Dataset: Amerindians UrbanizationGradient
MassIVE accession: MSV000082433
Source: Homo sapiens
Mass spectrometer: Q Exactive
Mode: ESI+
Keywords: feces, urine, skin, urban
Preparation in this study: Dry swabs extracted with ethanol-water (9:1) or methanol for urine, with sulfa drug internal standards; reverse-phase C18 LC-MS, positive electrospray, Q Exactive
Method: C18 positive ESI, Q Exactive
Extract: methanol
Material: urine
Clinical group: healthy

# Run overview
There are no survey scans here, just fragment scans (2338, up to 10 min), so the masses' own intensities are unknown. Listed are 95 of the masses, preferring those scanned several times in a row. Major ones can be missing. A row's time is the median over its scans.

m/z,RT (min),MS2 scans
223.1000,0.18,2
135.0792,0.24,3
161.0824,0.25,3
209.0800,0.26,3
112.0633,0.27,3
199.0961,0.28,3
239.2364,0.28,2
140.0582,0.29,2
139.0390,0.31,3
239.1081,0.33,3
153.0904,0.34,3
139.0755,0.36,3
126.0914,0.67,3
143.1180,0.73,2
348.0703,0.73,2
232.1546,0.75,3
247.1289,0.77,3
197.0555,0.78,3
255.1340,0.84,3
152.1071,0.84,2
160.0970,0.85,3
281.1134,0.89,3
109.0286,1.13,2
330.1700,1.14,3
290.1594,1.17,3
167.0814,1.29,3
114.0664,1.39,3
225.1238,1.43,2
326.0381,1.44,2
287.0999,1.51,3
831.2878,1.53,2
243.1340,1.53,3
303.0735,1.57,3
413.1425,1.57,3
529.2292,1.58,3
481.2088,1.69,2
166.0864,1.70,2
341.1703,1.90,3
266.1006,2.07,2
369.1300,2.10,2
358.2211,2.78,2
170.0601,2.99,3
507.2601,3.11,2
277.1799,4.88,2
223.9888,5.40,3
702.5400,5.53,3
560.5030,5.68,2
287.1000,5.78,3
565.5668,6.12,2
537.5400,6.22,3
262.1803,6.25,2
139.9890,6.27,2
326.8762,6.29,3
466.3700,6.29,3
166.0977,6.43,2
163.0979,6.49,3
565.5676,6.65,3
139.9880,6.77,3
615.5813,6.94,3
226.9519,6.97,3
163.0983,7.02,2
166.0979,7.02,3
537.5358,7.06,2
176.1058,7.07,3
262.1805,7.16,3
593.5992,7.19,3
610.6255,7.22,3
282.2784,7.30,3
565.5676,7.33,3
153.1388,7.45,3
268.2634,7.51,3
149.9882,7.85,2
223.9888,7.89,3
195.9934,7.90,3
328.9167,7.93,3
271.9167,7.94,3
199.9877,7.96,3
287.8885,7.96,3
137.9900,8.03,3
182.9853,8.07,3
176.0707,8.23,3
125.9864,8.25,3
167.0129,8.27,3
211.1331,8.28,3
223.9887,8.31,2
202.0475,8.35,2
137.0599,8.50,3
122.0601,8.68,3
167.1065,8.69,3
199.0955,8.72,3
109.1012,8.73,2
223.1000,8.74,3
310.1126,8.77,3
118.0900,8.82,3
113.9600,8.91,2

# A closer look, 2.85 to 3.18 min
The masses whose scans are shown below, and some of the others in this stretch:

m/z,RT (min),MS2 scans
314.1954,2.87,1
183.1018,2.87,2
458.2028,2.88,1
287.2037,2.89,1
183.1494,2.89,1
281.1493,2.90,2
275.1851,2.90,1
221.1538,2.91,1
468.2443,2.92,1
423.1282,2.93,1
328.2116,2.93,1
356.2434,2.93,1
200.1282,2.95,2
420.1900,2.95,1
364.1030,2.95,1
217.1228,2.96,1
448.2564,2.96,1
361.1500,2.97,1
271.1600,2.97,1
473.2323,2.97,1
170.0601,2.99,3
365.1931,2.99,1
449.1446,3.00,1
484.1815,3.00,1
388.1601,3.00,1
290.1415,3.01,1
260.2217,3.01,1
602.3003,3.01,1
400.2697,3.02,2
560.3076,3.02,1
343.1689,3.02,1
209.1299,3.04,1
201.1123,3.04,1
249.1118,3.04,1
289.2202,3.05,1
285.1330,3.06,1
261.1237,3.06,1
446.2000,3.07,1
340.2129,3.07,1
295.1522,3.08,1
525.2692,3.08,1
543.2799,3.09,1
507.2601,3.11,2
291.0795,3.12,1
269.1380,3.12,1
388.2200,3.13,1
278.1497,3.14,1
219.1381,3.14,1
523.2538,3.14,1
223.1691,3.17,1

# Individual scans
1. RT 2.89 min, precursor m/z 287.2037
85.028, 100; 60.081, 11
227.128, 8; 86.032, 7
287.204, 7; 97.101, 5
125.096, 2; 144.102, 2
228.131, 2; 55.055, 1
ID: Ion formula probably C15H28NO4+. The selected precursor is its M+1 isotope peak. (p = 0.67)

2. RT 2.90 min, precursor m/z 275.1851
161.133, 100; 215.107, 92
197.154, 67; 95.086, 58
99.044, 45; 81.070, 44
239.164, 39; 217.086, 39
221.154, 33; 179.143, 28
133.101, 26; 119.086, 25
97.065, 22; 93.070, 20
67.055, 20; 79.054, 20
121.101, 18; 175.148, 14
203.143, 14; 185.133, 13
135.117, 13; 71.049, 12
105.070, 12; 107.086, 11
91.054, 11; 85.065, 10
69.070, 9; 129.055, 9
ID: C14H27O5+; most likely C14H26O5 as [M+H]+. No structure assigned. (p = 0.96).
Peak formulas, by exact mass:
239.164: C14H23O3+ (loss of 2 H2O)
221.154: C14H21O2+ (loss of 3 H2O)
203.143: C14H19O+
197.154: C12H21O2+ (loss of C2H6O3)
185.133: C14H17+
179.143: C12H19O+
175.148: C13H19+
161.133: C12H17+
135.117: C10H15+
133.101: C10H13+
129.055: C6H9O3+
121.101: C9H13+
119.086: C9H11+
107.086: C8H11+
105.070: C8H9+
99.044: C5H7O2+
97.065: C6H9O+
95.086: C7H11+
93.070: C7H9+
91.054: C7H7+
85.065: C5H9O+
81.070: C6H9+
79.054: C6H7+
71.049: C4H7O+
69.070: C5H9+
67.055: C5H7+

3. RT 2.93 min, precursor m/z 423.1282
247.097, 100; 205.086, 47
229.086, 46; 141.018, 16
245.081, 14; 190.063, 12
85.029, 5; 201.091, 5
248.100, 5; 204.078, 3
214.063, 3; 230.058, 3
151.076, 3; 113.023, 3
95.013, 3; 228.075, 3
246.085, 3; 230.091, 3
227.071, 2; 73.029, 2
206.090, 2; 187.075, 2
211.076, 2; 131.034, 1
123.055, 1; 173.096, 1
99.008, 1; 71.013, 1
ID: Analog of Torachrysone 8-O-Glucoside (COc1cc(OC2OC(CO)C(O)C(O)C2O)c2c(O)c(C(C)=O)c(C)cc2c1); mass difference +13.9793, +O -H2. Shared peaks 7, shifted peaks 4. Ion C20H23O10+, neutral C20H22O10. The formula is firmer than the structure.
Peak formulas, by exact mass:
247.097: C14H15O4+
229.086: C14H13O3+
205.086: C12H13O3+
201.091: C13H13O2+
190.063: C11H10O3+•
187.075: C12H11O2+
173.096: C12H13O+
141.018: C6H5O4+
99.008: C4H3O3+
95.013: C5H3O2+
85.029: C4H5O2+
71.013: C3H3O2+

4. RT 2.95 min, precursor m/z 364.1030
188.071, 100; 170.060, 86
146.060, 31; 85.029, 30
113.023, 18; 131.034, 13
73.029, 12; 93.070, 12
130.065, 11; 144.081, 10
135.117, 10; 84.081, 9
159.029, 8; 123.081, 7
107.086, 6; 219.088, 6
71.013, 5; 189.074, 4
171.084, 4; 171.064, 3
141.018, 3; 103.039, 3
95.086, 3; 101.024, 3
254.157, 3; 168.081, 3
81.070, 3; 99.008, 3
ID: C17H18NO8+; most likely C17H17NO8 as [M+H]+. No structure assigned. (p = 0.77).
Peak formulas, by exact mass:
188.071: C11H10NO2+
170.060: C11H8NO+
159.029: C6H7O5+
146.060: C9H8NO+
144.081: C10H10N+
131.034: C5H7O4+
130.065: C9H8N+
123.081: C8H11O+
113.023: C5H5O3+
107.086: C8H11+
93.070: C7H9+
85.029: C4H5O2+
84.081: C5H10N+
73.029: C3H5O2+
71.013: C3H3O2+

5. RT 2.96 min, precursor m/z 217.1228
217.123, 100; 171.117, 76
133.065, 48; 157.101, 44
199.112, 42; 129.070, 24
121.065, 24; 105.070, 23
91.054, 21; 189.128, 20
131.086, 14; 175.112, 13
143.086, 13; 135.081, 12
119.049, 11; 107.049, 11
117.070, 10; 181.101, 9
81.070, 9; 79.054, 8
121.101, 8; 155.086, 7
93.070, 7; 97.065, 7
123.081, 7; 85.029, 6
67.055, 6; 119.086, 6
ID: The ion is C14H17O2+. (p = 1.00).
Peak formulas, by exact mass:
217.123: C14H17O2+ (precursor)
199.112: C14H15O+ (loss of H2O)
189.128: C13H17O+ (loss of CO)
181.101: C14H13+ (loss of 2 H2O)
175.112: C12H15O+ (loss of C2H2O)
171.117: C13H15+ (loss of CH2O2)
157.101: C12H13+ (loss of C2H4O2)
155.086: C12H11+ (loss of C2H6O2)
143.086: C11H11+ (loss of C3H6O2)
135.081: C9H11O+ (loss of C5H6O)
133.065: C9H9O+ (loss of C5H8O)
131.086: C10H11+ (loss of C4H6O2)
129.070: C10H9+ (loss of C4H8O2)
123.081: C8H11O+ (loss of C6H6O)
121.101: C9H13+ (loss of C5H4O2)
121.065: C8H9O+ (loss of C6H8O)
119.086: C9H11+ (loss of C5H6O2)
119.049: C8H7O+ (loss of C6H10O)
117.070: C9H9+
107.049: C7H7O+
105.070: C8H9+
97.065: C6H9O+
93.070: C7H9+
91.054: C7H7+
85.029: C4H5O2+
81.070: C6H9+
79.054: C6H7+
67.055: C5H7+

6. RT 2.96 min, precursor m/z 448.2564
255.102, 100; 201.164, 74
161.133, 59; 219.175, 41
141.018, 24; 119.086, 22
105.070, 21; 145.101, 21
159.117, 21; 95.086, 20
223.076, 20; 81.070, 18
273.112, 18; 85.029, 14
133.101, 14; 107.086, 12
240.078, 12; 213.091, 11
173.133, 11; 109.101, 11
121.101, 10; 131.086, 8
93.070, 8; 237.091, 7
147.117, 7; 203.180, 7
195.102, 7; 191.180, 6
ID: C21H38NO9+; most likely C21H34O9 as [M+NH4]+. No structure assigned. This scan alone may not settle the call. (p = 0.81).
Peak formulas, by exact mass:
240.078: C15H12O3+•
237.091: C16H13O2+
223.076: C15H11O2+
219.175: C15H23O+
213.091: C14H13O2+
203.180: C15H23+
201.164: C15H21+
195.102: C11H15O3+
191.180: C14H23+
173.133: C13H17+
161.133: C12H17+
159.117: C12H15+
147.117: C11H15+
145.101: C11H13+
141.018: C6H5O4+
133.101: C10H13+
131.086: C10H11+
121.101: C9H13+
119.086: C9H11+
109.101: C8H13+
107.086: C8H11+
105.070: C8H9+
95.086: C7H11+
93.070: C7H9+
85.029: C4H5O2+
81.070: C6H9+

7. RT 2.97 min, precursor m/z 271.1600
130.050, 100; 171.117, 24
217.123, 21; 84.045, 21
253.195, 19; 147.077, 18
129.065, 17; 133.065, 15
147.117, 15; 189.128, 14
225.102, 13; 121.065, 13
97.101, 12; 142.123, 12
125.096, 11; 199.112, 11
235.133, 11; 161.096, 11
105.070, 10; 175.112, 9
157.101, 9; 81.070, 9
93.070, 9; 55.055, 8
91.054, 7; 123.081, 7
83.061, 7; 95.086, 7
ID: By mass alone: 84.045 C4H6NO+, 83.061 C4H7N2+, 55.055 C4H7+. Commonly read as 84.045 (glutamate or glutamine fragment), though other structures fit.

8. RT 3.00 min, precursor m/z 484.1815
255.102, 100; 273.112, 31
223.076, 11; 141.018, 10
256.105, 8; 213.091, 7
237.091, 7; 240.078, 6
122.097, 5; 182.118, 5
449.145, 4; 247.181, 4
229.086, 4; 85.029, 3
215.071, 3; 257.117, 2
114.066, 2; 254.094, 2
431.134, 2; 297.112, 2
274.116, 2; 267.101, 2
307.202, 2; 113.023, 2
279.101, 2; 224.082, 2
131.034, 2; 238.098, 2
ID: C22H30NO11+; most likely C22H26O11 as [M+NH4]+. No structure assigned. (p = 0.98).
Peak formulas, by exact mass:
449.145: C22H25O10+ (loss of H2O + NH3)
273.112: C16H17O4+
255.102: C16H15O3+
237.091: C16H13O2+
223.076: C15H11O2+
213.091: C14H13O2+
182.118: C10H16NO2+
141.018: C6H5O4+

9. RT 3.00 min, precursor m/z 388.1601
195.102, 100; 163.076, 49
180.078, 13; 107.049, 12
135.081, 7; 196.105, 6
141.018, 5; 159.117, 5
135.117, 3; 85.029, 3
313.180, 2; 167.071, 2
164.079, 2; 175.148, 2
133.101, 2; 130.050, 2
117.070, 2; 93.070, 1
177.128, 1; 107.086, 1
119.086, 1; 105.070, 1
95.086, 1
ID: C17H26NO9+; most likely C17H22O9 as [M+NH4]+. No structure assigned. (p = 0.99).
Possible structures for C17H22O9 [M+NH4]+ (probability):
CC=Cc1cc(OC)c(OC2OC(C(=O)O)C(O)C(O)C2O)c(OC)c1 (in silico), p=0.13
not listed, p=0.87
Peak formulas, by exact mass:
195.102: C11H15O3+
180.078: C10H12O3+•
163.076: C10H11O2+
159.117: C12H15+
141.018: C6H5O4+
135.081: C9H11O+
107.049: C7H7O+

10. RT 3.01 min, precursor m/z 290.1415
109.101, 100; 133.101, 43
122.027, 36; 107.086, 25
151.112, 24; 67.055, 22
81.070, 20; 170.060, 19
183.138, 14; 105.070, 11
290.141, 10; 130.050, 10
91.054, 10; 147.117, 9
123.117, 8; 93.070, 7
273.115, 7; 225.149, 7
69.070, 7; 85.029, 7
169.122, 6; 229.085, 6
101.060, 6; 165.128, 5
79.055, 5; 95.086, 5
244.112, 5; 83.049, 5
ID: C13H24NO4S+; most likely C13H23NO4S as [M+H]+. No structure assigned. (p = 0.90). Class: Carboxylic acids and derivatives.
Peak formulas, by exact mass:
290.141: C13H24NO4S+ (precursor)
273.115: C13H21O4S+ (loss of NH3)
225.149: C13H21O3+ (loss of H3NOS)
183.138: C11H19O2+
169.122: C10H17O2+
165.128: C11H17O+
151.112: C10H15O+
147.117: C11H15+
133.101: C10H13+
130.050: C5H8NO3+
123.117: C9H15+
122.027: C3H8NO2S+
109.101: C8H13+
107.086: C8H11+
105.070: C8H9+
101.060: C5H9O2+
95.086: C7H11+
93.070: C7H9+
91.054: C7H7+
85.029: C4H5O2+
83.049: C5H7O+
81.070: C6H9+
79.055: C6H7+
69.070: C5H9+
67.055: C5H7+

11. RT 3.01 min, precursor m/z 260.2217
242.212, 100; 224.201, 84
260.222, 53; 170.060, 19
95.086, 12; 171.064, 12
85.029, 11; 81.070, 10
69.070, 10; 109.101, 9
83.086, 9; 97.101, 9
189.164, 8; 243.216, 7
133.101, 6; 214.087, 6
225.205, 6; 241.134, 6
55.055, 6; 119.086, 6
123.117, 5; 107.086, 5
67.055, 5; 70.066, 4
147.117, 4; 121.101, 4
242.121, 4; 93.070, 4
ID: C14H30NO3+; most likely C14H29NO3 as [M+H]+. No structure assigned. (p = 0.85).
Peak formulas, by exact mass:
260.222: C14H30NO3+ (precursor)
242.212: C14H28NO2+ (loss of H2O)
224.201: C14H26NO+ (loss of 2 H2O)
189.164: C14H21+
147.117: C11H15+
133.101: C10H13+
123.117: C9H15+
121.101: C9H13+
119.086: C9H11+
109.101: C8H13+
107.086: C8H11+
97.101: C7H13+
95.086: C7H11+
93.070: C7H9+
85.029: C4H5O2+
83.086: C6H11+
81.070: C6H9+
70.066: C4H8N+
69.070: C5H9+
67.055: C5H7+
55.055: C4H7+

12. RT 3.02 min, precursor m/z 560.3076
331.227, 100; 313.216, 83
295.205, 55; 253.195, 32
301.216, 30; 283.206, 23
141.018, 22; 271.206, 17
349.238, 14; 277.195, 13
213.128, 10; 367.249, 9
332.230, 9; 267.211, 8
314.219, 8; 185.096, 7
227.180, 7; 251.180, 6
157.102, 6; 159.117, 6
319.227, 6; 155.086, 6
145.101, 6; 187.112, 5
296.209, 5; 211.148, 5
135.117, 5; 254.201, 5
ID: C27H46NO11+; most likely C27H42O11 as [M+NH4]+. No structure assigned. (p = 0.92). Class: Steroids and steroid derivatives.
Possible structures for C27H42O11 [M+NH4]+ (probability):
CC12CCC(OC3OC(C(=O)O)C(O)C(O)C3O)CC1CCC1C2C(O)CC2(C)C1CCC2(O)C(=O)CO, p=0.12
Cortolone-3-glucuronide, CC12CC(OC3OC(C(=O)O)C(O)C(O)C3O)CCC1CCC1C2C(=O)CC2(C)C1CCC2(O)C(O)CO, p=0.09
not listed, p=0.79
Peak formulas, by exact mass:
367.249: C21H35O5+
349.238: C21H33O4+
331.227: C21H31O3+
319.227: C20H31O3+
301.216: C20H29O2+
295.205: C21H27O+
283.206: C20H27O+
277.195: C21H25+
271.206: C19H27O+
267.211: C20H27+
253.195: C19H25+
251.180: C19H23+
227.180: C17H23+
213.128: C15H17O+
211.148: C16H19+
187.112: C13H15O+
185.096: C13H13O+
159.117: C12H15+
157.102: C12H13+
155.086: C12H11+
145.101: C11H13+
141.018: C6H5O4+
135.117: C10H15+

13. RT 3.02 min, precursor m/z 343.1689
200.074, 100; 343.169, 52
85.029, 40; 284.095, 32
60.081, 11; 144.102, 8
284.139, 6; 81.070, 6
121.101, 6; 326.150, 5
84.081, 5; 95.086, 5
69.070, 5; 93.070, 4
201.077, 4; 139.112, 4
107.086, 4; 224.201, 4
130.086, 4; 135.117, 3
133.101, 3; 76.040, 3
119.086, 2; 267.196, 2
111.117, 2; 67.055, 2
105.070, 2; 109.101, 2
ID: Formula candidates: C16H27N2O4S+ 0.23. Precursor loses C3H9N to 284.095. By mass alone: 121.101 C9H13+, 95.086 C7H11+, 85.029 C4H5O2+, 84.081 C5H10N+, 81.070 C6H9+, 69.070 C5H9+, 60.081 C3H10N+. Commonly read as 85.029 (the acylcarnitine marker), though other structures fit.

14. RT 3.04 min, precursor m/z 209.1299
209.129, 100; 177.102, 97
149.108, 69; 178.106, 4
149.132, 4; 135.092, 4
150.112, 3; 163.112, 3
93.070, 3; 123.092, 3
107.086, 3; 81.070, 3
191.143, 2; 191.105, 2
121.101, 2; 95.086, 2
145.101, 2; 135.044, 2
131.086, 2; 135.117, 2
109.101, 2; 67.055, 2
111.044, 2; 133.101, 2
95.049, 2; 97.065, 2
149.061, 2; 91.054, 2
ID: The ion is C11H17N2O2+. (p = 0.97).
Peak formulas, by exact mass:
209.129: C11H17N2O2+ (precursor)
177.102: C10H13N2O+ (loss of CH4O)
149.108: C9H13N2+ (loss of C2H4O2)
135.092: C8H11N2+ (loss of C3H6O2)

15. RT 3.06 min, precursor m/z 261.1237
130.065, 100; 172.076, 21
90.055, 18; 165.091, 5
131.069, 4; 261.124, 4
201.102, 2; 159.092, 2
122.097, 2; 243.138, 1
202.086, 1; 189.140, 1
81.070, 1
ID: C14H17N2O3+; most likely C14H16N2O3 as [M+H]+. No structure assigned. (p = 0.99).
Peak formulas, by exact mass:
261.124: C14H17N2O3+ (precursor)
172.076: C11H10NO+ (loss of C3H7NO2)
165.091: C10H13O2+ (loss of C4H4N2O)
130.065: C9H8N+
90.055: C3H8NO2+

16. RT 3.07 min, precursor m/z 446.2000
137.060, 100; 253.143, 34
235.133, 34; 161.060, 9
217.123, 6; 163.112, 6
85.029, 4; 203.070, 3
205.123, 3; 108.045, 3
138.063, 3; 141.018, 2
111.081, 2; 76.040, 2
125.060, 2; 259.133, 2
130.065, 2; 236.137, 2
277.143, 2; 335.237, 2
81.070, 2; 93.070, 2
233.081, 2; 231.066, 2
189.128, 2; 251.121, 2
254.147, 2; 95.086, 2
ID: C20H32NO10+; most likely C20H28O10 as [M+NH4]+. No structure assigned. (p = 0.98).
Peak formulas, by exact mass:
253.143: C14H21O4+
235.133: C14H19O3+
217.123: C14H17O2+
163.112: C11H15O+
161.060: C10H9O2+
137.060: C8H9O2+
85.029: C4H5O2+

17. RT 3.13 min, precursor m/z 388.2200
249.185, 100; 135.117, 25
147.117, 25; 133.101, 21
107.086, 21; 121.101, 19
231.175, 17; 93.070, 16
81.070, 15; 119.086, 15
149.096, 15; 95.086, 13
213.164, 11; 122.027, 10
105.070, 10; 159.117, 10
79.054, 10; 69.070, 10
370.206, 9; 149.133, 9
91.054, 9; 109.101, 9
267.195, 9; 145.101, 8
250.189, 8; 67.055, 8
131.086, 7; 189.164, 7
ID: C22H28F2N3O+ fits the precursor's mass; [M+H]+ of C22H27F2N3O. Structure not assigned.
Peak formulas, by exact mass:
249.185: C14H23N3O+•
231.175: C16H23O+
149.133: C11H17+
149.096: C10H13O+
147.117: C11H15+
145.101: C11H13+
135.117: C10H15+
133.101: C10H13+
131.086: C10H11+
122.027: C6H3FN2+•
121.101: C9H13+
119.086: C9H11+
109.101: C8H13+
107.086: C8H11+
105.070: C8H9+
95.086: C7H11+
93.070: C7H9+
91.054: C7H7+
81.070: C6H9+
69.070: C5H9+
67.055: C5H7+

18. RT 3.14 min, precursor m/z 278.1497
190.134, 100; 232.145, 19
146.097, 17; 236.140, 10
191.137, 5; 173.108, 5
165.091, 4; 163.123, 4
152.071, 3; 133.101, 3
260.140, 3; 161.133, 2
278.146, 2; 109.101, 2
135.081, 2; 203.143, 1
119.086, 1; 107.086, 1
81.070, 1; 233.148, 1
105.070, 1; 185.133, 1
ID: C14H20N3O3+; most likely C14H19N3O3 as [M+H]+. No structure assigned. (p = 0.85).
Peak formulas, by exact mass:
236.140: C12H18N3O2+ (loss of C2H2O)
232.145: C13H18N3O+ (loss of CH2O2)
190.134: C11H16N3+ (loss of C3H4O3)
173.108: C11H13N2+
146.097: C10H12N+

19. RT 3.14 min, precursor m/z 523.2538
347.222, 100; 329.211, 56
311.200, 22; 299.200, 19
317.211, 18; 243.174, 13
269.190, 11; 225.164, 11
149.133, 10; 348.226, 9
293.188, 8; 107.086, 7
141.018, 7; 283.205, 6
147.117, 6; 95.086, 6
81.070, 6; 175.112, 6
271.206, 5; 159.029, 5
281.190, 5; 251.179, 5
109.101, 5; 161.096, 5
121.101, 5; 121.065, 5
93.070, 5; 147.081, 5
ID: C27H39O10+; most likely C27H38O10 as [M+H]+. No structure assigned. (p = 0.91). Class: Steroids and steroid derivatives.
Peak formulas, by exact mass:
347.222: C21H31O4+
329.211: C21H29O3+
317.211: C20H29O3+
311.200: C21H27O2+
299.200: C20H27O2+
283.205: C20H27O+
281.190: C20H25O+
271.206: C19H27O+
269.190: C19H25O+
251.179: C19H23+
243.174: C17H23O+
225.164: C17H21+
175.112: C12H15O+
161.096: C11H13O+
159.029: C6H7O5+
149.133: C11H17+
147.117: C11H15+
147.081: C10H11O+
141.018: C6H5O4+
121.101: C9H13+
121.065: C8H9O+
109.101: C8H13+
107.086: C8H11+
95.086: C7H11+
93.070: C7H9+
81.070: C6H9+

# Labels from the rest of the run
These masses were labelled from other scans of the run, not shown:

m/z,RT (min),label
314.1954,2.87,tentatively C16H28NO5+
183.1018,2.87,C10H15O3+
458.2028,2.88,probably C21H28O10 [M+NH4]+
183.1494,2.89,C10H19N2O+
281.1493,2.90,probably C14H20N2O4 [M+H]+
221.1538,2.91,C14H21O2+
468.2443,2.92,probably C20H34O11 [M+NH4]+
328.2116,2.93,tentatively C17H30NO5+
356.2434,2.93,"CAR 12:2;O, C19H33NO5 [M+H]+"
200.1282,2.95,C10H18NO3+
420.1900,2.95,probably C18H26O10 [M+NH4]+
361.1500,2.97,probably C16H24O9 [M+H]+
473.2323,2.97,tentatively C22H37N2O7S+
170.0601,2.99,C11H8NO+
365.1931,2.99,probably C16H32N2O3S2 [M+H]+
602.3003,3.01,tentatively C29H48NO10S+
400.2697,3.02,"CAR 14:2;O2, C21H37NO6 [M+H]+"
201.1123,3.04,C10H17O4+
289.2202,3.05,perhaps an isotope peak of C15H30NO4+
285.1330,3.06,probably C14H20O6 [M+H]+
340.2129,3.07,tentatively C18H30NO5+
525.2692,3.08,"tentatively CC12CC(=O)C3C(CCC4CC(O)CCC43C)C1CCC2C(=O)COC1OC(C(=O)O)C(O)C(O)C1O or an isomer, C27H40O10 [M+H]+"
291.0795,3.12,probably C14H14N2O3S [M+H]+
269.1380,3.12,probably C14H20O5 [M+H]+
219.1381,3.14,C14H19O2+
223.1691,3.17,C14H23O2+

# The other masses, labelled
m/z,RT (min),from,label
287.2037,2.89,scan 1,perhaps an isotope peak of C15H28NO4+
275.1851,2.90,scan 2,probably C14H26O5 [M+H]+
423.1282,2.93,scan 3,C20H23O10+
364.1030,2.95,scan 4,probably C17H17NO8 [M+H]+
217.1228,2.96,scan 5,C14H17O2+
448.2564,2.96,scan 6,probably C21H34O9 [M+NH4]+
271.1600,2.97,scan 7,unknown
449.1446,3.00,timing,probably [M+H-H2O]+ of the molecule that gives 484.1815 (C22H26O11)
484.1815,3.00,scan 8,probably C22H26O11 [M+NH4]+
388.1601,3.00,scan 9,probably C17H22O9 [M+NH4]+
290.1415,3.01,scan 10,probably C13H23NO4S [M+H]+
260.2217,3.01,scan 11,probably C14H29NO3 [M+H]+
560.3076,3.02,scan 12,probably C27H42O11 [M+NH4]+
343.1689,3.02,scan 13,unknown
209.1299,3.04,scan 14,C11H17N2O2+
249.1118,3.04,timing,probably [M+H-2H2O]+ of the molecule that gives 285.1330 (C14H20O6)
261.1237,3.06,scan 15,probably C14H16N2O3 [M+H]+
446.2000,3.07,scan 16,probably C20H28O10 [M+NH4]+
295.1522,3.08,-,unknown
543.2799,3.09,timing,probably [M+H]+ of the molecule that gives 560.3076 (C27H42O11)
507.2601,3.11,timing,probably [M+H-H2O]+ of the molecule that gives 525.2692 (C27H40O10)
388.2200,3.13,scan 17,probably C22H27F2N3O [M+H]+
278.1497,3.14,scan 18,probably C14H19N3O3 [M+H]+
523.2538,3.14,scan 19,probably C27H38O10 [M+H]+

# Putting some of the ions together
- At 3.00 min, 2 masses probably come from one molecule, C22H26O11: 484.1815 [M+NH4]+ and 449.1446 [M+H-H2O]+.
- At 3.02 min, 2 masses probably come from one molecule, C27H42O11: 560.3076 [M+NH4]+ and 543.2799 [M+H]+.
- At 3.06 min, 2 masses probably come from one molecule, C14H20O6: 285.1330 [M+H]+ and 249.1118 [M+H-2H2O]+.
- At 3.08 min, 2 masses probably come from one molecule, tentatively CC12CC(=O)C3C(CCC4CC(O)CCC43C)C1CCC2C(=O)COC1OC(C(=O)O)C(O)C(O)C1O or an isomer (C27H40O10): 525.2692 [M+H]+ and 507.2601 [M+H-H2O]+.